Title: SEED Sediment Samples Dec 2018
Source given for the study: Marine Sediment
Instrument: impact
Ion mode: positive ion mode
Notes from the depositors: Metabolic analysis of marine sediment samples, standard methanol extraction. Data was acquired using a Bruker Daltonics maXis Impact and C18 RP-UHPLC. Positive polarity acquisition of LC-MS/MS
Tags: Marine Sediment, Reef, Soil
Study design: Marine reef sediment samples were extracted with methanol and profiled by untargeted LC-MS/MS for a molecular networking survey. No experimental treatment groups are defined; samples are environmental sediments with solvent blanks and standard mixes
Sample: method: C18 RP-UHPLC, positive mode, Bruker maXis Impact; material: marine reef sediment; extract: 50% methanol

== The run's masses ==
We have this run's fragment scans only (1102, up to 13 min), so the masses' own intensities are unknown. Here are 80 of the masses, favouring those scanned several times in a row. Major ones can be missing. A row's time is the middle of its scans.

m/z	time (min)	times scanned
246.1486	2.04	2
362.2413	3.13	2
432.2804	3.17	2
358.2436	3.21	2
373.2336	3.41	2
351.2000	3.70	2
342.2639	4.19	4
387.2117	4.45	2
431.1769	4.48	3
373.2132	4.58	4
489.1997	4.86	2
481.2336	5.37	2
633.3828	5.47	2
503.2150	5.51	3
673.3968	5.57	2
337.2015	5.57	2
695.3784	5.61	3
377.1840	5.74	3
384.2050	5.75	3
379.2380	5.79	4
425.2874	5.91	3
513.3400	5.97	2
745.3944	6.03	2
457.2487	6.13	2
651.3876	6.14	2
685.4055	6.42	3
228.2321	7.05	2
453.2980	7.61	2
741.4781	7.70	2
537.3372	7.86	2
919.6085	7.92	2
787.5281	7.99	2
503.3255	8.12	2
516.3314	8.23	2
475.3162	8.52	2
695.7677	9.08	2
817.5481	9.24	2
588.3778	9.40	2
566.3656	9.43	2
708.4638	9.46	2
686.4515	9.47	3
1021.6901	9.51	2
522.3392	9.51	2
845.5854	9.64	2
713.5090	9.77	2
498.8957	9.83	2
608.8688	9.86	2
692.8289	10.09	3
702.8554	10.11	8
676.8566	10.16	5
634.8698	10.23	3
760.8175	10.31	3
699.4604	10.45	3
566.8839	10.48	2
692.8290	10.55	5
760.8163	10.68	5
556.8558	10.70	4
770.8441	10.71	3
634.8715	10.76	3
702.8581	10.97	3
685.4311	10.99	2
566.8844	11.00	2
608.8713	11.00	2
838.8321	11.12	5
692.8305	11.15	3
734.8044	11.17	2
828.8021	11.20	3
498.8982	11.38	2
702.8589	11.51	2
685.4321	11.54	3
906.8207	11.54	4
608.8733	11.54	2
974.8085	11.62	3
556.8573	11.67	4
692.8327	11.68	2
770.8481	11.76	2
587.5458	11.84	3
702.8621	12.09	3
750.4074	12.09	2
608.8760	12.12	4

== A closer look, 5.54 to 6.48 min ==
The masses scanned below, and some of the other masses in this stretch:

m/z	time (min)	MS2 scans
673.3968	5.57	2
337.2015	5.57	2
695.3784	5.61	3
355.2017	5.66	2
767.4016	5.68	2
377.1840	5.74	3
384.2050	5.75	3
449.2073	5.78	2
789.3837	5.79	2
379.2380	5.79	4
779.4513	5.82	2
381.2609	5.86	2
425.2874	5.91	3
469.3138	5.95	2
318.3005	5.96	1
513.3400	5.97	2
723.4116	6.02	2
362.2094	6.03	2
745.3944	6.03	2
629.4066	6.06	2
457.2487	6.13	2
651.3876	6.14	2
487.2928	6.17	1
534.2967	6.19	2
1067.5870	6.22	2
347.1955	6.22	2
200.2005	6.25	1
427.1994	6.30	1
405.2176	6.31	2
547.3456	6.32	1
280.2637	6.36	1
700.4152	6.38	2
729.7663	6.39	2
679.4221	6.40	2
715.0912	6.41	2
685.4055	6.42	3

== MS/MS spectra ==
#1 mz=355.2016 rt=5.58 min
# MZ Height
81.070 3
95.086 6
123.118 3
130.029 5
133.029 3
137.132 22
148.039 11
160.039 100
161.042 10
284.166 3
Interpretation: Tentative composition C21H27N2O3+. Estimated probability 0.85. Class: Isoindoles and derivatives.
Peak assignments: m/z 95.086 C7H11+ | m/z 137.132 C10H17+ | m/z 148.039 C8H6NO2+ | m/z 160.039 C9H6NO2+

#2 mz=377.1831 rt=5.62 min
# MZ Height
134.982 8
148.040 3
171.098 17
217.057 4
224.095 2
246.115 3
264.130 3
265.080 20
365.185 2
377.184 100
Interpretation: Tentative composition C21H26N2NaO3+. Another ion of the same compound would help confirm this.

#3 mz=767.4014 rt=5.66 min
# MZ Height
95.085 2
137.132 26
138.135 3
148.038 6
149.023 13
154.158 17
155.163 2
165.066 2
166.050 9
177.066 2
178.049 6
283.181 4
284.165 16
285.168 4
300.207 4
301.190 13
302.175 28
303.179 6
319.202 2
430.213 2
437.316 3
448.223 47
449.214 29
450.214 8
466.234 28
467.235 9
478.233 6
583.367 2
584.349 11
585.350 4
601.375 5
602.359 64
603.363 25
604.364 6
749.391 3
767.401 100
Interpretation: C44H55N4O8+; most likely C44H54N4O8 as [M+H]+. No structure assigned. Estimated probability 0.81.
Peak assignments: m/z 137.132 C10H17+ | m/z 148.038 C8H6NO2+ | m/z 149.023 C8H5O3+ | m/z 154.158 C10H20N+ | m/z 166.050 C8H8NO3+ | m/z 178.049 C9H8NO3+ | m/z 283.181 C18H23N2O+ | m/z 284.165 C18H22NO2+ | m/z 300.207 C18H26N3O+ | m/z 301.190 C18H25N2O2+ | m/z 302.175 C18H24NO3+ | m/z 437.316 C28H41N2O2+ | m/z 448.223 C26H30N3O4+ | m/z 449.214 C22H31N3O7+• | m/z 450.214 C23H32NO8+ | m/z 466.234 C26H32N3O5+ | m/z 478.233 C27H32N3O5+ | m/z 584.349 C36H46N3O4+ | m/z 602.359 C36H48N3O5+ | m/z 749.391 C44H53N4O7+ | m/z 767.401 precursor

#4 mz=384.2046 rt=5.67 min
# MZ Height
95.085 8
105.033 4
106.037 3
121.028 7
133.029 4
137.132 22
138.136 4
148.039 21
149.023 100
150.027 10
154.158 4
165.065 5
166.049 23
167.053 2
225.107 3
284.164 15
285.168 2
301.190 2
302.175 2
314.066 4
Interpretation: By mass alone: 137.132 C10H17+, 95.085 C7H11+. No confident formula. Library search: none.

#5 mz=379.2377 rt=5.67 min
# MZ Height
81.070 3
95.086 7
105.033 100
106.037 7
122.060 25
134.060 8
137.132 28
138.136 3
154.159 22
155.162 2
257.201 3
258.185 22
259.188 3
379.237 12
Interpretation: Tentatively N-[(5-benzamido-1,3,3-trimethylcyclohexyl)methyl]benzamide, CC1(C)CC(NC(=O)c2ccccc2)CC(C)(CNC(=O)c2ccccc2)C1 (C24H30N2O2, [M+H]+). Estimated probability 0.65. Class: Benzene and substituted derivatives.
Structure candidates for C24H30N2O2 [M+H]+, most likely first: N-[(5-benzamido-1,3,3-trimethylcyclohexyl)methyl]benzamide, CC1(C)CC(NC(=O)c2ccccc2)CC(C)(CNC(=O)c2ccccc2)C1 (0.65) | N-[4-(2-benzamidopropan-2-yl)-1-methylcyclohexyl]benzamide, CC1(NC(=O)c2ccccc2)CCC(C(C)(C)NC(=O)c2ccccc2)CC1 (0.04) | other (0.31)
Peak assignments: m/z 95.086 C7H11+ | m/z 105.033 C7H5O+ | m/z 122.060 C7H8NO+ | m/z 134.060 C8H8NO+ | m/z 137.132 C10H17+ | m/z 154.159 C10H20N+ | m/z 258.185 C17H24NO+ | m/z 379.237 precursor

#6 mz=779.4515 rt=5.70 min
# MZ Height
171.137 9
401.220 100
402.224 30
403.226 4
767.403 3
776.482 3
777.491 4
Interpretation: Elutes with scan 5, and the two masses fit one molecule, C24H30N2O2, as [M+H]+ there and [2M+Na]+ here. Tentatively N-[(5-benzamido-1,3,3-trimethylcyclohexyl)methyl]benzamide, CC1(C)CC(NC(=O)c2ccccc2)CC(C)(CNC(=O)c2ccccc2)C1 (C24H30N2O2, [2M+Na]+). Estimated probability 0.58. Class: Benzene and substituted derivatives. Another ion of the same compound would help confirm this.
Peak assignments: m/z 171.137 C10H19O2+

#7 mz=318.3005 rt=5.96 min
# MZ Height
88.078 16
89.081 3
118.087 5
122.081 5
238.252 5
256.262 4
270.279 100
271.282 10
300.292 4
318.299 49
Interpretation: C18H40NO3+; most likely C18H39NO3 as [M+H]+. No structure assigned. A better scan would help confirm this. Estimated probability 0.73.
Peak assignments: m/z 122.081 C4H12NO3+ | m/z 238.252 C16H32N+ | m/z 270.279 C17H36NO+ | m/z 318.299 precursor

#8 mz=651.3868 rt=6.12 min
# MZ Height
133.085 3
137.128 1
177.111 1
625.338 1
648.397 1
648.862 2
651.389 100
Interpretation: Tentative composition C38H52N4NaO4+. Another ion of the same compound would help confirm this.

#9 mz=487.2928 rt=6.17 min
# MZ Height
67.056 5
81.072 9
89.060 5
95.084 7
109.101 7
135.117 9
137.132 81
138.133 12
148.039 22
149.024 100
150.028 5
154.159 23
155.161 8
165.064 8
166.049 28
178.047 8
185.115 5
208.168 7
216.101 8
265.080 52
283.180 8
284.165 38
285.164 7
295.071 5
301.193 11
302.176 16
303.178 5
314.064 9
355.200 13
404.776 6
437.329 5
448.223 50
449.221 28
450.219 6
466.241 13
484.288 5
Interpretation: By mass alone: 154.159 C10H20N+, 137.132 C10H17+, 135.117 C10H15+, 109.101 C8H13+, 89.060 C4H9O2+. No confident formula. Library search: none.

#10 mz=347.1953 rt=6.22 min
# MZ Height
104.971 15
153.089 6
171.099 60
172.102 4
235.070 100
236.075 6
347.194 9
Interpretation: Tentative composition C15H33NaO5P+. Estimated probability 0.82.
Peak assignments: m/z 104.971 H3NaO3P+ | m/z 153.089 C7H14NaO2+ | m/z 235.070 C7H17NaO5P+ | m/z 347.194 precursor

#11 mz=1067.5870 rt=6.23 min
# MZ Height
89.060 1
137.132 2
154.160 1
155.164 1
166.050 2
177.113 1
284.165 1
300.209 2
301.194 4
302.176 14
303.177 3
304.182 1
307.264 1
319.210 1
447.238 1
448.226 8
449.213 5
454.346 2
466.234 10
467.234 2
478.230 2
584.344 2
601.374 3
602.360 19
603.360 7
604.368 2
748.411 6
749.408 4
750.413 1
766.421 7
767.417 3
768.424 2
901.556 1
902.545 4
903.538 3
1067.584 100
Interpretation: By mass alone: 137.132 C10H17+, 89.060 C4H9O2+. No confident formula. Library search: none.

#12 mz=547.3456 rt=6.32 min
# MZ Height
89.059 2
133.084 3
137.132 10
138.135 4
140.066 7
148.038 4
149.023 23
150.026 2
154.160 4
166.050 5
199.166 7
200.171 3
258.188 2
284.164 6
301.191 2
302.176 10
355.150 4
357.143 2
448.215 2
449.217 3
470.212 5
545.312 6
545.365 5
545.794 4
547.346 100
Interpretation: By mass alone: 154.160 C10H20N+, 137.132 C10H17+. No confident formula. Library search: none.

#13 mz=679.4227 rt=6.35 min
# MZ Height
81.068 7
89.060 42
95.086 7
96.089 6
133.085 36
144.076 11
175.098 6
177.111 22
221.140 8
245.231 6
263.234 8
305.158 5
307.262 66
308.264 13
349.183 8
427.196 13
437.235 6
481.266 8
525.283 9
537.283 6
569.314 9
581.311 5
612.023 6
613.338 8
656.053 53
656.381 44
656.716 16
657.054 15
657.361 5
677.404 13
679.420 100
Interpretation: C42H55N4O4+; most likely C42H54N4O4 as [M+H]+. No structure assigned. A better scan would help confirm this. Estimated probability 0.72.
Peak assignments: m/z 95.086 C7H11+ | m/z 144.076 C5H10N3O2+ | m/z 175.098 C9H11N4+ | m/z 307.262 C20H35O2+ | m/z 349.183 C26H23N+• | m/z 569.314 C39H41N2O2+ | m/z 581.311 C35H41N4O4+ | m/z 679.420 precursor

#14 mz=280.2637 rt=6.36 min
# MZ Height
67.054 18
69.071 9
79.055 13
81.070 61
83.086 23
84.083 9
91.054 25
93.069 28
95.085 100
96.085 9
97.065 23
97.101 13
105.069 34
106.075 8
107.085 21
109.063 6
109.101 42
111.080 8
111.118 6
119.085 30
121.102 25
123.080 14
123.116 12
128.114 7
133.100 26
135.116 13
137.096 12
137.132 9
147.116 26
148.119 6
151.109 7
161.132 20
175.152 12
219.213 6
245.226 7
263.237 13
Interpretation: Composition C18H34NO+; not identified further. Estimated probability 1.00. Class: Fatty Acyls.
Peak assignments: m/z 67.054 C5H7+ | m/z 79.055 C6H7+ | m/z 81.070 C6H9+ | m/z 83.086 C6H11+ | m/z 91.054 C7H7+ | m/z 93.069 C7H9+ | m/z 95.085 C7H11+ | m/z 97.065 C6H9O+ | m/z 97.101 C7H13+ | m/z 105.069 C8H9+ | m/z 107.085 C8H11+ | m/z 109.101 C8H13+ | m/z 111.080 C7H11O+ | m/z 119.085 C9H11+ | m/z 121.102 C9H13+ | m/z 123.080 C8H11O+ | m/z 123.116 C9H15+ | m/z 135.116 C10H15+ | m/z 137.096 C9H13O+ | m/z 137.132 C10H17+ | m/z 147.116 C11H15+ | m/z 245.226 C18H29+ | m/z 263.237 C18H31O+

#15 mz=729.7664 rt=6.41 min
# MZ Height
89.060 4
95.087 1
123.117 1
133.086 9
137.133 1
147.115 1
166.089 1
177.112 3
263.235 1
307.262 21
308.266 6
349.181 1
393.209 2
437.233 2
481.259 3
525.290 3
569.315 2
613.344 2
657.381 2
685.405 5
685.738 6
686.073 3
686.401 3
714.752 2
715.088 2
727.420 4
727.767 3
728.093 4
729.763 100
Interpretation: By mass alone: 133.086 C6H13O3+, 123.117 C9H15+. Often a marker: 133.086 (polyethylene glycol unit); isomers are possible. No confident formula. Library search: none.

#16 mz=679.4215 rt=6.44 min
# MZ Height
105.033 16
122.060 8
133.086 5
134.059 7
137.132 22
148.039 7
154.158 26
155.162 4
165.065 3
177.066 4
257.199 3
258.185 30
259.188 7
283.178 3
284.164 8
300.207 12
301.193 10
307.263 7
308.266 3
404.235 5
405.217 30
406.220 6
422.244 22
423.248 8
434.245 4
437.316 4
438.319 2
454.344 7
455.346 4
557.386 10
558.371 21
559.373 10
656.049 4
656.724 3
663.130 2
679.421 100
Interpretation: C42H55N4O4+; most likely C42H54N4O4 as [M+H]+. No structure assigned. Estimated probability 0.77.
Peak assignments: m/z 105.033 C7H5O+ | m/z 122.060 C7H8NO+ | m/z 134.059 C8H8NO+ | m/z 137.132 C10H17+ | m/z 148.039 C8H6NO2+ | m/z 154.158 C10H20N+ | m/z 165.065 C8H9N2O2+ | m/z 177.066 C9H9N2O2+ | m/z 258.185 C17H24NO+ | m/z 284.164 C18H22NO2+ | m/z 300.207 C18H26N3O+ | m/z 307.263 C20H35O2+ | m/z 404.235 C27H32O3+• | m/z 405.217 C25H29N2O3+ | m/z 422.244 C25H32N3O3+ | m/z 437.316 C28H41N2O2+ | m/z 558.371 C40H48NO+ | m/z 679.421 precursor

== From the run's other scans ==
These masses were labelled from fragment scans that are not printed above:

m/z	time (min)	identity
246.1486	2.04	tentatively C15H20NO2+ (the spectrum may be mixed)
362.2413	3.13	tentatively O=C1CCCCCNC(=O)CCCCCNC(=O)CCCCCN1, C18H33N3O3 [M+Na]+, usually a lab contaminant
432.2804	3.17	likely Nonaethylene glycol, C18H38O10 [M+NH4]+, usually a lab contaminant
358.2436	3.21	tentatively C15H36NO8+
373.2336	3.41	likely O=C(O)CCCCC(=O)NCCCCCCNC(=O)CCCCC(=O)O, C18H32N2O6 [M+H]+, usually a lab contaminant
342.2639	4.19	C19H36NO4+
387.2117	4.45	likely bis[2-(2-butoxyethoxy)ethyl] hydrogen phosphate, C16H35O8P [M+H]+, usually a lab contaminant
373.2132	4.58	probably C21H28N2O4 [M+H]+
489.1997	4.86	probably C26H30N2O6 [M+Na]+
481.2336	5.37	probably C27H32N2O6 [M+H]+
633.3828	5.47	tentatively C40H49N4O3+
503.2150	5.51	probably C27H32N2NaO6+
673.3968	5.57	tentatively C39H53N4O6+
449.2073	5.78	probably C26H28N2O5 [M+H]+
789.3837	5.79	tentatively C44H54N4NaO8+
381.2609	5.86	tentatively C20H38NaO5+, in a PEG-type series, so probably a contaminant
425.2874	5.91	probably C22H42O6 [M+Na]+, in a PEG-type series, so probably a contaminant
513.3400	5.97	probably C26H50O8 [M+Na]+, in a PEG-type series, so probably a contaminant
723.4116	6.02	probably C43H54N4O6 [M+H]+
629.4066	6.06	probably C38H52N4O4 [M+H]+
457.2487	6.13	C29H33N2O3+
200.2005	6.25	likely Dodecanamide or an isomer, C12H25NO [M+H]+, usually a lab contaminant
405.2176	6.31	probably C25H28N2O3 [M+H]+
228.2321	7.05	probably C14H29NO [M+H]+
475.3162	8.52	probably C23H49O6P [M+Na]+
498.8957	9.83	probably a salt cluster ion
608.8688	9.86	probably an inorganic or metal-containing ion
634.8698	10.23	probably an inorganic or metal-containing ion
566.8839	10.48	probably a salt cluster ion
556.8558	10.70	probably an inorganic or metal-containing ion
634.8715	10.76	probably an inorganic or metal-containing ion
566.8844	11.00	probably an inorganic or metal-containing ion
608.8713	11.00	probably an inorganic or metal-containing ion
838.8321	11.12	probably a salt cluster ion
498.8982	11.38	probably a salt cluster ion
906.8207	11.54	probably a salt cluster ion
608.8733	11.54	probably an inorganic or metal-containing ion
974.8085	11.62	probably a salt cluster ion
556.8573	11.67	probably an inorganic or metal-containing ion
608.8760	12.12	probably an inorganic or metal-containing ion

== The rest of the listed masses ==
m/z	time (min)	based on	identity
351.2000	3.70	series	probably an ethoxylated polymer, one of a series 44.026 Da apart in neutral mass
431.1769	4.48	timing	probably [M+2Na-H]+ of the molecule that gives 387.2117 (C16H35O8P), usually a lab contaminant
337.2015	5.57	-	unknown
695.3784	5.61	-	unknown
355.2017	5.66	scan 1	tentatively C21H27N2O3+
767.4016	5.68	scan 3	probably C44H54N4O8 [M+H]+
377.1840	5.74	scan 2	tentatively C21H26N2NaO3+
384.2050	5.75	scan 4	unknown
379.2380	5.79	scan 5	tentatively N-[(5-benzamido-1,3,3-trimethylcyclohexyl)methyl]benzamide, C24H30N2O2 [M+H]+, usually a lab contaminant
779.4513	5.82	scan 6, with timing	probably [2M+Na]+ of the molecule that gives 379.2380 (C24H30N2O2), usually a lab contaminant
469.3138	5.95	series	probably an ethoxylated polymer, one of a series 44.026 Da apart in neutral mass
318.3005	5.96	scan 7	probably C18H39NO3 [M+H]+
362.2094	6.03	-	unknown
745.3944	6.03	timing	probably [M+Na]+ of the molecule that gives 723.4116 (C43H54N4O6)
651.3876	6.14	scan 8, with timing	probably [M+Na]+ of the molecule that gives 629.4066 (C38H52N4O4)
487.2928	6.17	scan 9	unknown
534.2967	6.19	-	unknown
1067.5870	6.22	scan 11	unknown
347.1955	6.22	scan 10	tentatively C15H33NaO5P+
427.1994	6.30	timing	probably [M+Na]+ of the molecule that gives 405.2176 (C25H28N2O3)
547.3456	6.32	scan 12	unknown
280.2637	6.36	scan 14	C18H34NO+
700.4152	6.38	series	probably an ethoxylated polymer, one of a series 44.026 Da apart in neutral mass
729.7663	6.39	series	probably an ethoxylated polymer, one of a series 44.026 Da apart in neutral mass
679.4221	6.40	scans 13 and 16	probably C42H54N4O4 [M+H]+
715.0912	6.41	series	probably an ethoxylated polymer, one of a series 44.026 Da apart in neutral mass
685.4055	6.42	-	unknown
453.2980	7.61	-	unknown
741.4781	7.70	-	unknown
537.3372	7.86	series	probably an ethoxylated polymer, one of a series 44.026 Da apart in neutral mass
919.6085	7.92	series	probably an ethoxylated polymer, one of a series 44.026 Da apart in neutral mass
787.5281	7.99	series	probably an ethoxylated polymer, one of a series 44.026 Da apart in neutral mass
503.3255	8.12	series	probably an ethoxylated polymer, one of a series 44.026 Da apart in neutral mass
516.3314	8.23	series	probably an ethoxylated polymer, one of a series 44.026 Da apart in neutral mass
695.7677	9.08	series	probably an ethoxylated polymer, one of a series 44.026 Da apart in neutral mass
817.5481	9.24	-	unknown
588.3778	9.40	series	probably an ethoxylated polymer, one of a series 44.026 Da apart in neutral mass
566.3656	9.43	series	probably an ethoxylated polymer, one of a series 44.026 Da apart in neutral mass
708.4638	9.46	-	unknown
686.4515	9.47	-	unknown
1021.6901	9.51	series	probably an ethoxylated polymer, one of a series 44.026 Da apart in neutral mass
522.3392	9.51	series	probably an ethoxylated polymer, one of a series 44.026 Da apart in neutral mass
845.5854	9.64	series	probably an ethoxylated polymer, one of a series 44.026 Da apart in neutral mass
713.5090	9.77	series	probably an ethoxylated polymer, one of a series 44.026 Da apart in neutral mass
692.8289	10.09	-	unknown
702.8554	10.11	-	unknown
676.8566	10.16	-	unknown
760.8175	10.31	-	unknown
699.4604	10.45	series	probably an ethoxylated polymer, one of a series 44.026 Da apart in neutral mass
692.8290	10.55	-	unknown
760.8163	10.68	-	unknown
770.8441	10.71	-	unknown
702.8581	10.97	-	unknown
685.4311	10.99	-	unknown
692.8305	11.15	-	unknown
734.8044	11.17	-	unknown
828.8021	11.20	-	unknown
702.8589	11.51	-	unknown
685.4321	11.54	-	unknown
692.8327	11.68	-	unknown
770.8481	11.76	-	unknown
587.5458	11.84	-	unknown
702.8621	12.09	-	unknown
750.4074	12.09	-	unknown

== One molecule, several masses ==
- At 4.45 min, 2 masses probably come from one molecule, likely bis[2-(2-butoxyethoxy)ethyl] hydrogen phosphate (C16H35O8P), usually a lab contaminant: 387.2117 [M+H]+ and 431.1769 [M+2Na-H]+.
- At 5.79 min, 2 masses probably come from one molecule, tentatively N-[(5-benzamido-1,3,3-trimethylcyclohexyl)methyl]benzamide (C24H30N2O2), usually a lab contaminant: 379.2380 [M+H]+ and 779.4513 [2M+Na]+.
- At 6.02 min, 2 masses probably come from one molecule, C43H54N4O6: 723.4116 [M+H]+ and 745.3944 [M+Na]+.
- At 6.06 min, 2 masses probably come from one molecule, C38H52N4O4: 629.4066 [M+H]+ and 651.3876 [M+Na]+.
- At 6.31 min, 2 masses probably come from one molecule, C25H28N2O3: 405.2176 [M+H]+ and 427.1994 [M+Na]+.